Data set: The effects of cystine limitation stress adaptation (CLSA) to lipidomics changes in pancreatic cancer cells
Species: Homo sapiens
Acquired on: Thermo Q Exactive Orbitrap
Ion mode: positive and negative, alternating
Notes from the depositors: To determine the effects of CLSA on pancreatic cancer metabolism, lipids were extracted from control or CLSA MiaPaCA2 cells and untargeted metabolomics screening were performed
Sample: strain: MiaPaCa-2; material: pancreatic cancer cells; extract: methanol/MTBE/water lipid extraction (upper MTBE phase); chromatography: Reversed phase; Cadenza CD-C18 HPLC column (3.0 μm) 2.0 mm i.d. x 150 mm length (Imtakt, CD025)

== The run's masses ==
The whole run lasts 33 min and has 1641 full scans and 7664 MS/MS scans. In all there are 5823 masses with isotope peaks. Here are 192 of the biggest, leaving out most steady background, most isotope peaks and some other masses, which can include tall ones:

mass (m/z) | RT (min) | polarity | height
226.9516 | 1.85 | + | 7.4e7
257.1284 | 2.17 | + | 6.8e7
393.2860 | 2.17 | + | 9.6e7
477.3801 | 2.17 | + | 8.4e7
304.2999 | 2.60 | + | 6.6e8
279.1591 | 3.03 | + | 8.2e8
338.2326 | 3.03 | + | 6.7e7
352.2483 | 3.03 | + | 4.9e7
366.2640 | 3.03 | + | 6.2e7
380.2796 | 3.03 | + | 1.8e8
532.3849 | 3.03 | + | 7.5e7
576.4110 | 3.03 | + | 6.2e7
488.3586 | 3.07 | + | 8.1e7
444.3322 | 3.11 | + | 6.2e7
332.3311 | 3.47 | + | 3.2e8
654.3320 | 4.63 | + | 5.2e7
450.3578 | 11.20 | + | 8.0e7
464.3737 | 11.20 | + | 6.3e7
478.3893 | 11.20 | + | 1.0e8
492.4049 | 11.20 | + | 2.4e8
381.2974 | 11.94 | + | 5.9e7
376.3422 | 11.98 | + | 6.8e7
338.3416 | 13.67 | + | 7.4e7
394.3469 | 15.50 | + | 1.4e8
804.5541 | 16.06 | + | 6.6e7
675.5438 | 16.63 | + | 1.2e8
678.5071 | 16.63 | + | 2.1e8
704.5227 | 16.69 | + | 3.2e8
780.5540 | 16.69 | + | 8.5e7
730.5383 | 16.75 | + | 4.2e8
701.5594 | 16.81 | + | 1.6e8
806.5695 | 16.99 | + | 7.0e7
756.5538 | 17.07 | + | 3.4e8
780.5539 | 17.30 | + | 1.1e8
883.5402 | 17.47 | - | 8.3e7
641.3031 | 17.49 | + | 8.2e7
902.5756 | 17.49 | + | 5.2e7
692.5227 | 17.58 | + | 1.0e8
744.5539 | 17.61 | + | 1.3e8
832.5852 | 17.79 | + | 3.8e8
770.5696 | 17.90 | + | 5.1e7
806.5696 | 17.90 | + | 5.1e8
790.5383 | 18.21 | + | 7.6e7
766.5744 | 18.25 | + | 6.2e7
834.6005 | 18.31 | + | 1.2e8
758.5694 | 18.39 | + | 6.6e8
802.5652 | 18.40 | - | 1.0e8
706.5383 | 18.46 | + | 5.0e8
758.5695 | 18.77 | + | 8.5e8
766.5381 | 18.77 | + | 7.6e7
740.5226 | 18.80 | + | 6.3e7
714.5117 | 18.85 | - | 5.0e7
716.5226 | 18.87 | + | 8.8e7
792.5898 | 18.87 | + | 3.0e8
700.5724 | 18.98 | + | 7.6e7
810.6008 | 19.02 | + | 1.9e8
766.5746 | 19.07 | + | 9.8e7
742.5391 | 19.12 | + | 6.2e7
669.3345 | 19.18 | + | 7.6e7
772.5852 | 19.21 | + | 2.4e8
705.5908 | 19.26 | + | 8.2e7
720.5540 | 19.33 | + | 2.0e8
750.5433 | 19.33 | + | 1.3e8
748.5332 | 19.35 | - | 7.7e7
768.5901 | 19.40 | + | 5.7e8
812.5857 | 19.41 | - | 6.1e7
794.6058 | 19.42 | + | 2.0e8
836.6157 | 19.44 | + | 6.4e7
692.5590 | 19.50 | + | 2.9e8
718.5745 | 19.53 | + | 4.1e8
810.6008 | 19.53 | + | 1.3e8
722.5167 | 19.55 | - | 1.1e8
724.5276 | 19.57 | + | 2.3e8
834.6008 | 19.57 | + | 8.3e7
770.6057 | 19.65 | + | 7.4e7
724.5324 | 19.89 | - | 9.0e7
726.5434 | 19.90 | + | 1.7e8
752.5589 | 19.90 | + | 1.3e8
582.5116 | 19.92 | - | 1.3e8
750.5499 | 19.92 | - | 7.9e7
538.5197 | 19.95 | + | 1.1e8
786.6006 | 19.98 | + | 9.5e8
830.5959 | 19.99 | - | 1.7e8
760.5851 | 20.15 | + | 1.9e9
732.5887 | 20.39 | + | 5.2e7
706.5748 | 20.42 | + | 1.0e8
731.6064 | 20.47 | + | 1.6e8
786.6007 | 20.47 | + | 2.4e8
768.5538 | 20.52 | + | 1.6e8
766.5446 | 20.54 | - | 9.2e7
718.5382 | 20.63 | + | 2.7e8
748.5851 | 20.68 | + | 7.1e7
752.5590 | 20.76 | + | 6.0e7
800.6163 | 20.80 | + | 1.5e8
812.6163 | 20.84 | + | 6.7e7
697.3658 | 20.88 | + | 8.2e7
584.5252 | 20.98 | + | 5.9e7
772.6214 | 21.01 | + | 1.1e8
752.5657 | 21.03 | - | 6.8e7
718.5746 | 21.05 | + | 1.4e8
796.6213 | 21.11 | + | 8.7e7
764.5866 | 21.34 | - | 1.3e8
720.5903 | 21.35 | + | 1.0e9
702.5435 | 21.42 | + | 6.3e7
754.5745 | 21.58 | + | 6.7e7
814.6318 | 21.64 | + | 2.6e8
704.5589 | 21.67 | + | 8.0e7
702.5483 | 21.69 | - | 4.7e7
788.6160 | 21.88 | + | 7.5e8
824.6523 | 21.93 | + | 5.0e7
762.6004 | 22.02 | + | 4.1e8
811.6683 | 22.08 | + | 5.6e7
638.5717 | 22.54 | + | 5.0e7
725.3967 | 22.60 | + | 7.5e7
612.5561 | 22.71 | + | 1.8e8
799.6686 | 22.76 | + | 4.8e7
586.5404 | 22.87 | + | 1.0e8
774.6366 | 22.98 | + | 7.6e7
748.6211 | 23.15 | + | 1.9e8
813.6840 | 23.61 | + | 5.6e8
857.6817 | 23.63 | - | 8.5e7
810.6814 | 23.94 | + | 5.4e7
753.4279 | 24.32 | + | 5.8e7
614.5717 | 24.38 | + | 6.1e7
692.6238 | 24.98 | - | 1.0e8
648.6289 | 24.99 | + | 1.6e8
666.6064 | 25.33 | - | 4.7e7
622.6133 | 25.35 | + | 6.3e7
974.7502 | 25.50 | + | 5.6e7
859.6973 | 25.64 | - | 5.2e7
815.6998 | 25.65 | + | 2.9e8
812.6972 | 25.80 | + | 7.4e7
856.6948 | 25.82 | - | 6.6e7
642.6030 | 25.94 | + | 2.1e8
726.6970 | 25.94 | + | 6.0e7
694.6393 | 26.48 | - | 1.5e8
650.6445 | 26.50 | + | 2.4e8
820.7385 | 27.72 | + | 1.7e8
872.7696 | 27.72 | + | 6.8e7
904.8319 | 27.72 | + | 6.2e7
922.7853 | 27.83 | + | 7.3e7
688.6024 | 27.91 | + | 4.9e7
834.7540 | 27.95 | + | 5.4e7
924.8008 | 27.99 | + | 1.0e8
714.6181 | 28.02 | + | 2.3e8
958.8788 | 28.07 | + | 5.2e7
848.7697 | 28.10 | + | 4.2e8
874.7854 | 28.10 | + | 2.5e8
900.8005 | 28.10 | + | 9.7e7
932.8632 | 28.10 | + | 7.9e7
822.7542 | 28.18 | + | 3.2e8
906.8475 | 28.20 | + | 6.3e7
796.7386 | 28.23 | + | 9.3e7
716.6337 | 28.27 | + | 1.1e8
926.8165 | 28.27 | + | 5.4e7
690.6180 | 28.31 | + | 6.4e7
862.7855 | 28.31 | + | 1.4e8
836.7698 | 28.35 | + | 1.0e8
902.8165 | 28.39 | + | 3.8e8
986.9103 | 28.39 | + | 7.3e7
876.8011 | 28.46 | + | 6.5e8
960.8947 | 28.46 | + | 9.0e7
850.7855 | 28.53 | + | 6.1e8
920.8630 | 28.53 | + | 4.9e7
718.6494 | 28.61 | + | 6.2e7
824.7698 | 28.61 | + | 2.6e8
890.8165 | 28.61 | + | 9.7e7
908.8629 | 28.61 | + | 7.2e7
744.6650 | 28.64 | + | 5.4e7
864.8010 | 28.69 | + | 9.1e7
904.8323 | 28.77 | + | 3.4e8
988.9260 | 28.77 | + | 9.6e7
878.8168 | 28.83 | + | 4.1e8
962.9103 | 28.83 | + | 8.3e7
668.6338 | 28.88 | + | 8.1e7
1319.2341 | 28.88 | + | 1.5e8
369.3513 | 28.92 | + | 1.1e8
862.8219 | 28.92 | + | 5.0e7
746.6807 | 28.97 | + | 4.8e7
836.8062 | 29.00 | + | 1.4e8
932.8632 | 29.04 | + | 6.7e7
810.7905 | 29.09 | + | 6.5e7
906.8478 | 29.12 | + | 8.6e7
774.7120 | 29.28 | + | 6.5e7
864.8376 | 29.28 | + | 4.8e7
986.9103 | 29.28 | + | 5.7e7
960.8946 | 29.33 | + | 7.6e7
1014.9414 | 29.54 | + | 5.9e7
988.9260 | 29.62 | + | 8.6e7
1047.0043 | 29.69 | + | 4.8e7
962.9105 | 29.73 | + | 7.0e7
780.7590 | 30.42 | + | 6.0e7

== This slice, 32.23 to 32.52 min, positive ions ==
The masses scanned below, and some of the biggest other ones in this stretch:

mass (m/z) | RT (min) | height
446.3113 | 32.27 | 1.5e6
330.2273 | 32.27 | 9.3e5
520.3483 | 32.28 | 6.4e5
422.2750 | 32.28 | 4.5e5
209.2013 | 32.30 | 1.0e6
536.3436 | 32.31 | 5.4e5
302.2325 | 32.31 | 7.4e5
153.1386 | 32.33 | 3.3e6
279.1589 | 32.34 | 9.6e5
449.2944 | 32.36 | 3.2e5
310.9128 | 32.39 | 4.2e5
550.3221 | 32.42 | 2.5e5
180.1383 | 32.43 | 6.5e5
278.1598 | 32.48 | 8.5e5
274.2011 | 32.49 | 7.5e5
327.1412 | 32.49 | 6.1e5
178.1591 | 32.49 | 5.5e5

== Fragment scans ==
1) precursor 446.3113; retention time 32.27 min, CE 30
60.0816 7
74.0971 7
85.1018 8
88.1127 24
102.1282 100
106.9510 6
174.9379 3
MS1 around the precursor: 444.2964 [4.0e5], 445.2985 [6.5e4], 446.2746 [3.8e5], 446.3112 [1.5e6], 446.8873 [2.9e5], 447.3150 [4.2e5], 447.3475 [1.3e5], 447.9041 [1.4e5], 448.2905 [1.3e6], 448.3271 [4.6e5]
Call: Formula candidates: C23H44NO7+ 0.82. Under C23H44NO7+: peaks explained: 102.1282 C6H16N+, 88.1127 C5H14N+, 85.1018 C6H13+, 74.0971 C4H12N+, 60.0816 C3H10N+.

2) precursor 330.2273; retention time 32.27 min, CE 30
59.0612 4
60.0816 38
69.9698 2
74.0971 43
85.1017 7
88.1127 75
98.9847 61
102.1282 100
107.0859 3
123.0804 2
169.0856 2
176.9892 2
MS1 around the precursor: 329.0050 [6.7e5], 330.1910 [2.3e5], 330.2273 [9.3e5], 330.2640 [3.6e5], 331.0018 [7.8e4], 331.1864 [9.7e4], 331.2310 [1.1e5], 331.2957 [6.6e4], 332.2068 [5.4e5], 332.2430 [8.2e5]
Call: Best ion formula, uncertain: C17H32NO5+. Another ion of the same compound would help confirm this. Estimated probability 0.77.
Peak assignments:
60.0816: C3H10N+
74.0971: C4H12N+
85.1017: C6H13+
88.1127: C5H14N+
102.1282: C6H16N+

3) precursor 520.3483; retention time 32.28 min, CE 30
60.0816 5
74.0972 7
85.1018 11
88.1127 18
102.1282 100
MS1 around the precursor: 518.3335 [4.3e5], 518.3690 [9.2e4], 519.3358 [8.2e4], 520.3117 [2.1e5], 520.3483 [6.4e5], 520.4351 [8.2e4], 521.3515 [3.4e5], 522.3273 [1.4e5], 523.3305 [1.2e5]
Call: By mass alone: 102.1282 C6H16N+, 88.1127 C5H14N+, 85.1018 C6H13+, 74.0972 C4H12N+. Formula candidates: C26H50NO9+ 0.77.

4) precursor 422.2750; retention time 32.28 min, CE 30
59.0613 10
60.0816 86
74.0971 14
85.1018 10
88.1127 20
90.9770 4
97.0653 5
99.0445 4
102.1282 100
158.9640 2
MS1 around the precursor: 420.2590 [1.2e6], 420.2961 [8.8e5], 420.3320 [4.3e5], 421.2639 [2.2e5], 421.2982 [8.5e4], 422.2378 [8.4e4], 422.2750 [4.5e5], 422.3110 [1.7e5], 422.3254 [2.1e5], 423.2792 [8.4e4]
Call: Formula candidates: C20H40NO8+ 0.85. Under C20H40NO8+: fragments: 99.0445 C5H7O2+, 97.0653 C6H9O+, 85.1018 C6H13+. The spectrum may be mixed.

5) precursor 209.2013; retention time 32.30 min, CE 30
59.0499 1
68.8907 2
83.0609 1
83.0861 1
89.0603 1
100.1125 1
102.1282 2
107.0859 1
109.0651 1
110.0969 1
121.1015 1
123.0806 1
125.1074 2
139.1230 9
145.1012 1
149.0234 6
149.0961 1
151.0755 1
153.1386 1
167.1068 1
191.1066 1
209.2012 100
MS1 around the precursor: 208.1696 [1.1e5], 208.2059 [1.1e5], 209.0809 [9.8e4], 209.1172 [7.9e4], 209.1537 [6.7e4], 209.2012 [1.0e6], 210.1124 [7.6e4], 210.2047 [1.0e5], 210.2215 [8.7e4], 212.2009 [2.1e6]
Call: Best ion formula, uncertain: C13H25N2+. Estimated probability 0.87.
Peak assignments:
83.0609: C4H7N2+
83.0861: C6H11+
100.1125: C6H14N+
102.1282: C6H16N+
107.0859: C8H11+
110.0969: C7H12N+ (C6H13N lost)
121.1015: C9H13+ (C4H12N2 lost)
125.1074: C7H13N2+ (C6H12 lost)
139.1230: C8H15N2+ (C5H10 lost)
153.1386: C9H17N2+ (C4H8 lost)
209.2012: precursor

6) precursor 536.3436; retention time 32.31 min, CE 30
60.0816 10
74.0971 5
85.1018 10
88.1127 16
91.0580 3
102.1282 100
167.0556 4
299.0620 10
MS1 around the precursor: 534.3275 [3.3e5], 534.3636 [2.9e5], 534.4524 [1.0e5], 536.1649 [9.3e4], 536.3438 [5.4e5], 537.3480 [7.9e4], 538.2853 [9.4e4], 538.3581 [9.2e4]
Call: Formula candidates: C26H50NO10+ 0.80. Under C26H50NO10+: fragment formulas: 167.0556 C5H11O6+, 85.1018 C6H13+.

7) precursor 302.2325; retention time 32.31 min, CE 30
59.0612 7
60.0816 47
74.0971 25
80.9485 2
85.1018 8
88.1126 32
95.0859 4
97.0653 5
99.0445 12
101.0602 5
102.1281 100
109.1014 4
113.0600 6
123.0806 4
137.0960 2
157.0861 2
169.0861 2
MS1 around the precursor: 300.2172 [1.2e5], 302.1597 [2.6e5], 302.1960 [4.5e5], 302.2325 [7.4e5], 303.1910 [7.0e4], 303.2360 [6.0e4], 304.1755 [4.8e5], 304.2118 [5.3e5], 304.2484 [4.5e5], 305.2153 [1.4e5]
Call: Best ion formula, uncertain: C16H32NO4+. Estimated probability 0.78.
Peak assignments:
85.1018: C6H13+
95.0859: C7H11+
97.0653: C6H9O+
99.0445: C5H7O2+
101.0602: C5H9O2+
113.0600: C6H9O2+
123.0806: C8H11O+

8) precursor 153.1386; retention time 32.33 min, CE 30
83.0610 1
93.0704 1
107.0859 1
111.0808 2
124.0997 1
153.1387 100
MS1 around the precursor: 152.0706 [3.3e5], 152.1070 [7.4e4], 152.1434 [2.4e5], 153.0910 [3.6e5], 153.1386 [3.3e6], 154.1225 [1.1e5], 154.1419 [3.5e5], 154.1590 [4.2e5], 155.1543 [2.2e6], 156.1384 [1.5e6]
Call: Ion formula C9H17N2+; adduct and structure open. Estimated probability 0.92.
Peak assignments:
83.0610: C4H7N2+ (C5H10 lost)
93.0704: C7H9+ (C2H8N2 lost)
107.0859: C8H11+ (CH6N2 lost)
153.1387: precursor

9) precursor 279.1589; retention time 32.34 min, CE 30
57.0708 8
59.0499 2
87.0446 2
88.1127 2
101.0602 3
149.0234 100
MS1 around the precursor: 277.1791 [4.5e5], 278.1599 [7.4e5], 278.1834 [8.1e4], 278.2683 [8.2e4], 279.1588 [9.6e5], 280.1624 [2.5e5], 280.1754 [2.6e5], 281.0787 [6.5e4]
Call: Ion C16H23O4+, likely [M+H]+ of C16H22O4; structure open. Estimated probability 0.98. Class: Benzene and substituted derivatives.
Peak assignments:
57.0708: C4H9+
149.0234: C8H5O3+

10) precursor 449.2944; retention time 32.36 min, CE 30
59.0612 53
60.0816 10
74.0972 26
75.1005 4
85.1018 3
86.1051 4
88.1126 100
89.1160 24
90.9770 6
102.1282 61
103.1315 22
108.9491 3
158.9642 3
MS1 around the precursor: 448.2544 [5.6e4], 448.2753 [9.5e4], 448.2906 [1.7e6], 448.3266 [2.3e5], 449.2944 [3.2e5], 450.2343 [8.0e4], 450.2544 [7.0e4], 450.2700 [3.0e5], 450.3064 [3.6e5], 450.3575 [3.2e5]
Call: By mass alone: 102.1282 C6H16N+, 88.1126 C5H14N+, 74.0972 C4H12N+, 60.0816 C3H10N+, 59.0612 C2H7N2+. Formula candidates: C24H41N4O2S+ 0.11.

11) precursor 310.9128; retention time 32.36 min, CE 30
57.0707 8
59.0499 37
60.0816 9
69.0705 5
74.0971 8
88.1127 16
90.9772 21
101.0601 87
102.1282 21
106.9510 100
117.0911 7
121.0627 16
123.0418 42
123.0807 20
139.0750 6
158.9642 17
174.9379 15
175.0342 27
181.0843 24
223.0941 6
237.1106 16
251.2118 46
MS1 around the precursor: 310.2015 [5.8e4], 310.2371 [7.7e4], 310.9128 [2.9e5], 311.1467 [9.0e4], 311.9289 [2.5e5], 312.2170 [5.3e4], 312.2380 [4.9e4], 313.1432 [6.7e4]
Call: By mass alone: 102.1282 C6H16N+, 101.0601 C5H9O2+, 88.1127 C5H14N+, 74.0971 C4H12N+, 69.0705 C5H9+, 59.0499 C3H7O+, 57.0707 C4H9+.

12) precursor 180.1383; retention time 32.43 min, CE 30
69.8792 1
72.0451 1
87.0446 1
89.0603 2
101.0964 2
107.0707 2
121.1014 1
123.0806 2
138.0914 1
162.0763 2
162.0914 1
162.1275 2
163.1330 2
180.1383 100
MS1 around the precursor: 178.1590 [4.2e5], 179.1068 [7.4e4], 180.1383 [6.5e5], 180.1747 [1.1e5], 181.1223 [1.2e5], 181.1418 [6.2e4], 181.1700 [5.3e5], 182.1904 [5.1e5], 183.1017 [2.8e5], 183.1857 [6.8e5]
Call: Best ion formula, uncertain: C11H18NO+.

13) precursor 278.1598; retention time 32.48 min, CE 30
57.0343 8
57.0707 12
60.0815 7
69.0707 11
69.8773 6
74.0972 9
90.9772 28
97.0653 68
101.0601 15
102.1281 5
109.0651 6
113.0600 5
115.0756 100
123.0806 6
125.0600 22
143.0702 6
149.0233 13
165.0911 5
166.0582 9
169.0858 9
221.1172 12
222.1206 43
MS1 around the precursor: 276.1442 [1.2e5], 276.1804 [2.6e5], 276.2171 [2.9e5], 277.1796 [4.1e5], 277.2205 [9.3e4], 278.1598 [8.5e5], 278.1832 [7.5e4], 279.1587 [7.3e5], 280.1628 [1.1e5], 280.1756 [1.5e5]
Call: Ion C12H24NO6+, likely [M+NH4]+ of C12H20O6; structure open. Estimated probability 0.79.
Peak assignments:
57.0343: C3H5O+
57.0707: C4H9+
69.0707: C5H9+
97.0653: C6H9O+
101.0601: C5H9O2+
109.0651: C7H9O+
113.0600: C6H9O2+
115.0756: C6H11O2+
123.0806: C8H11O+
125.0600: C7H9O2+
143.0702: C7H11O3+
149.0233: C8H5O3+
165.0911: C10H13O2+
169.0858: C9H13O3+

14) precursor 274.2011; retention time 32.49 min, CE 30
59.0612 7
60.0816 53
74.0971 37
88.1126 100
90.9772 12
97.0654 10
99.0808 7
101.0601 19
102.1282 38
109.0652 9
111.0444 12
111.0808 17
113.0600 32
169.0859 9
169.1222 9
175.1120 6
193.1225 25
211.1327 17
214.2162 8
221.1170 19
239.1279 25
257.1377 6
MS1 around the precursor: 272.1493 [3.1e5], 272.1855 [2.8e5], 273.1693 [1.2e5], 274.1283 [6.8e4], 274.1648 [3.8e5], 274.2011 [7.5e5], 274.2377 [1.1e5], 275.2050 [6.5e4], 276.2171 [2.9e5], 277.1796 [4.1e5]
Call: Best ion formula, uncertain: C14H28NO4+. Estimated probability 0.85.
Peak assignments:
97.0654: C6H9O+
99.0808: C6H11O+
101.0601: C5H9O2+
109.0652: C7H9O+
111.0444: C6H7O2+
111.0808: C7H11O+
113.0600: C6H9O2+
169.1222: C10H17O2+
175.1120: C12H15O+
193.1225: C12H17O2+
211.1327: C12H19O3+

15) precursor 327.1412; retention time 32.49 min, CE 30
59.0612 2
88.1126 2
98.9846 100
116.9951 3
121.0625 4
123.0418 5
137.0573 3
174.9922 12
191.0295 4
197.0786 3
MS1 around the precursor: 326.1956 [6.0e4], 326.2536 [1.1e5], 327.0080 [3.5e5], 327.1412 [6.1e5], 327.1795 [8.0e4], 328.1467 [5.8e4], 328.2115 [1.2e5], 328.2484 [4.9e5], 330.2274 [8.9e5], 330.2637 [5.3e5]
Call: Ion C14H24NaO7+, likely [M+Na]+ of C14H24O7; structure open. Another ion of the same compound would help confirm this. Estimated probability 0.71.
Peak assignments:
123.0418: C5H8NaO2+

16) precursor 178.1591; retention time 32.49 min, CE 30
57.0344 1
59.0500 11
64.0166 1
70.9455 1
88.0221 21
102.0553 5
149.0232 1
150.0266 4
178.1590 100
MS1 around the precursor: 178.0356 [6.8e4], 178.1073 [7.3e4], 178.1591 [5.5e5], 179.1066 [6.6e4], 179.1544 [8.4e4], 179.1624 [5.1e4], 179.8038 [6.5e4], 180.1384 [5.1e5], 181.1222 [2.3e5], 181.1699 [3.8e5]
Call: Best ion formula, uncertain: C12H20N+. The call may need more than this one scan.

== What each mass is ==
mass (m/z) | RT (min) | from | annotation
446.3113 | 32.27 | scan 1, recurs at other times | unlabelled (perhaps background, or a peak's tail)
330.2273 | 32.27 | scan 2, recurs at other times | tentatively C17H32NO5+ (perhaps background, or a peak's tail)
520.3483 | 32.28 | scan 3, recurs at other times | unlabelled (perhaps background, or a peak's tail)
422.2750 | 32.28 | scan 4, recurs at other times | unlabelled (perhaps background, or a peak's tail)
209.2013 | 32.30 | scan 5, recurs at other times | tentatively C13H25N2+ (perhaps background, or a peak's tail)
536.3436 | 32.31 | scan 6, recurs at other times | unlabelled (perhaps background, or a peak's tail)
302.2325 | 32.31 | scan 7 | tentatively C16H32NO4+
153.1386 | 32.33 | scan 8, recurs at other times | C9H17N2+ (perhaps background, or a peak's tail)
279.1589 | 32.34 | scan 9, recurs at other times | probably C16H22O4 [M+H]+ (perhaps background, or a peak's tail)
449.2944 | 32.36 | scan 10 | unlabelled
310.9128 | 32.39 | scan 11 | unlabelled
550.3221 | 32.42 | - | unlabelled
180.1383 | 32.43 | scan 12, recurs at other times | tentatively C11H18NO+ (perhaps background, or a peak's tail)
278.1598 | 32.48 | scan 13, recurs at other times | probably C12H20O6 [M+NH4]+ (perhaps background, or a peak's tail)
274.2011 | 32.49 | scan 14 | tentatively C14H28NO4+
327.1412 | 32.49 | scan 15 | probably C14H24O7 [M+Na]+
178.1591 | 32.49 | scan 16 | tentatively C12H20N+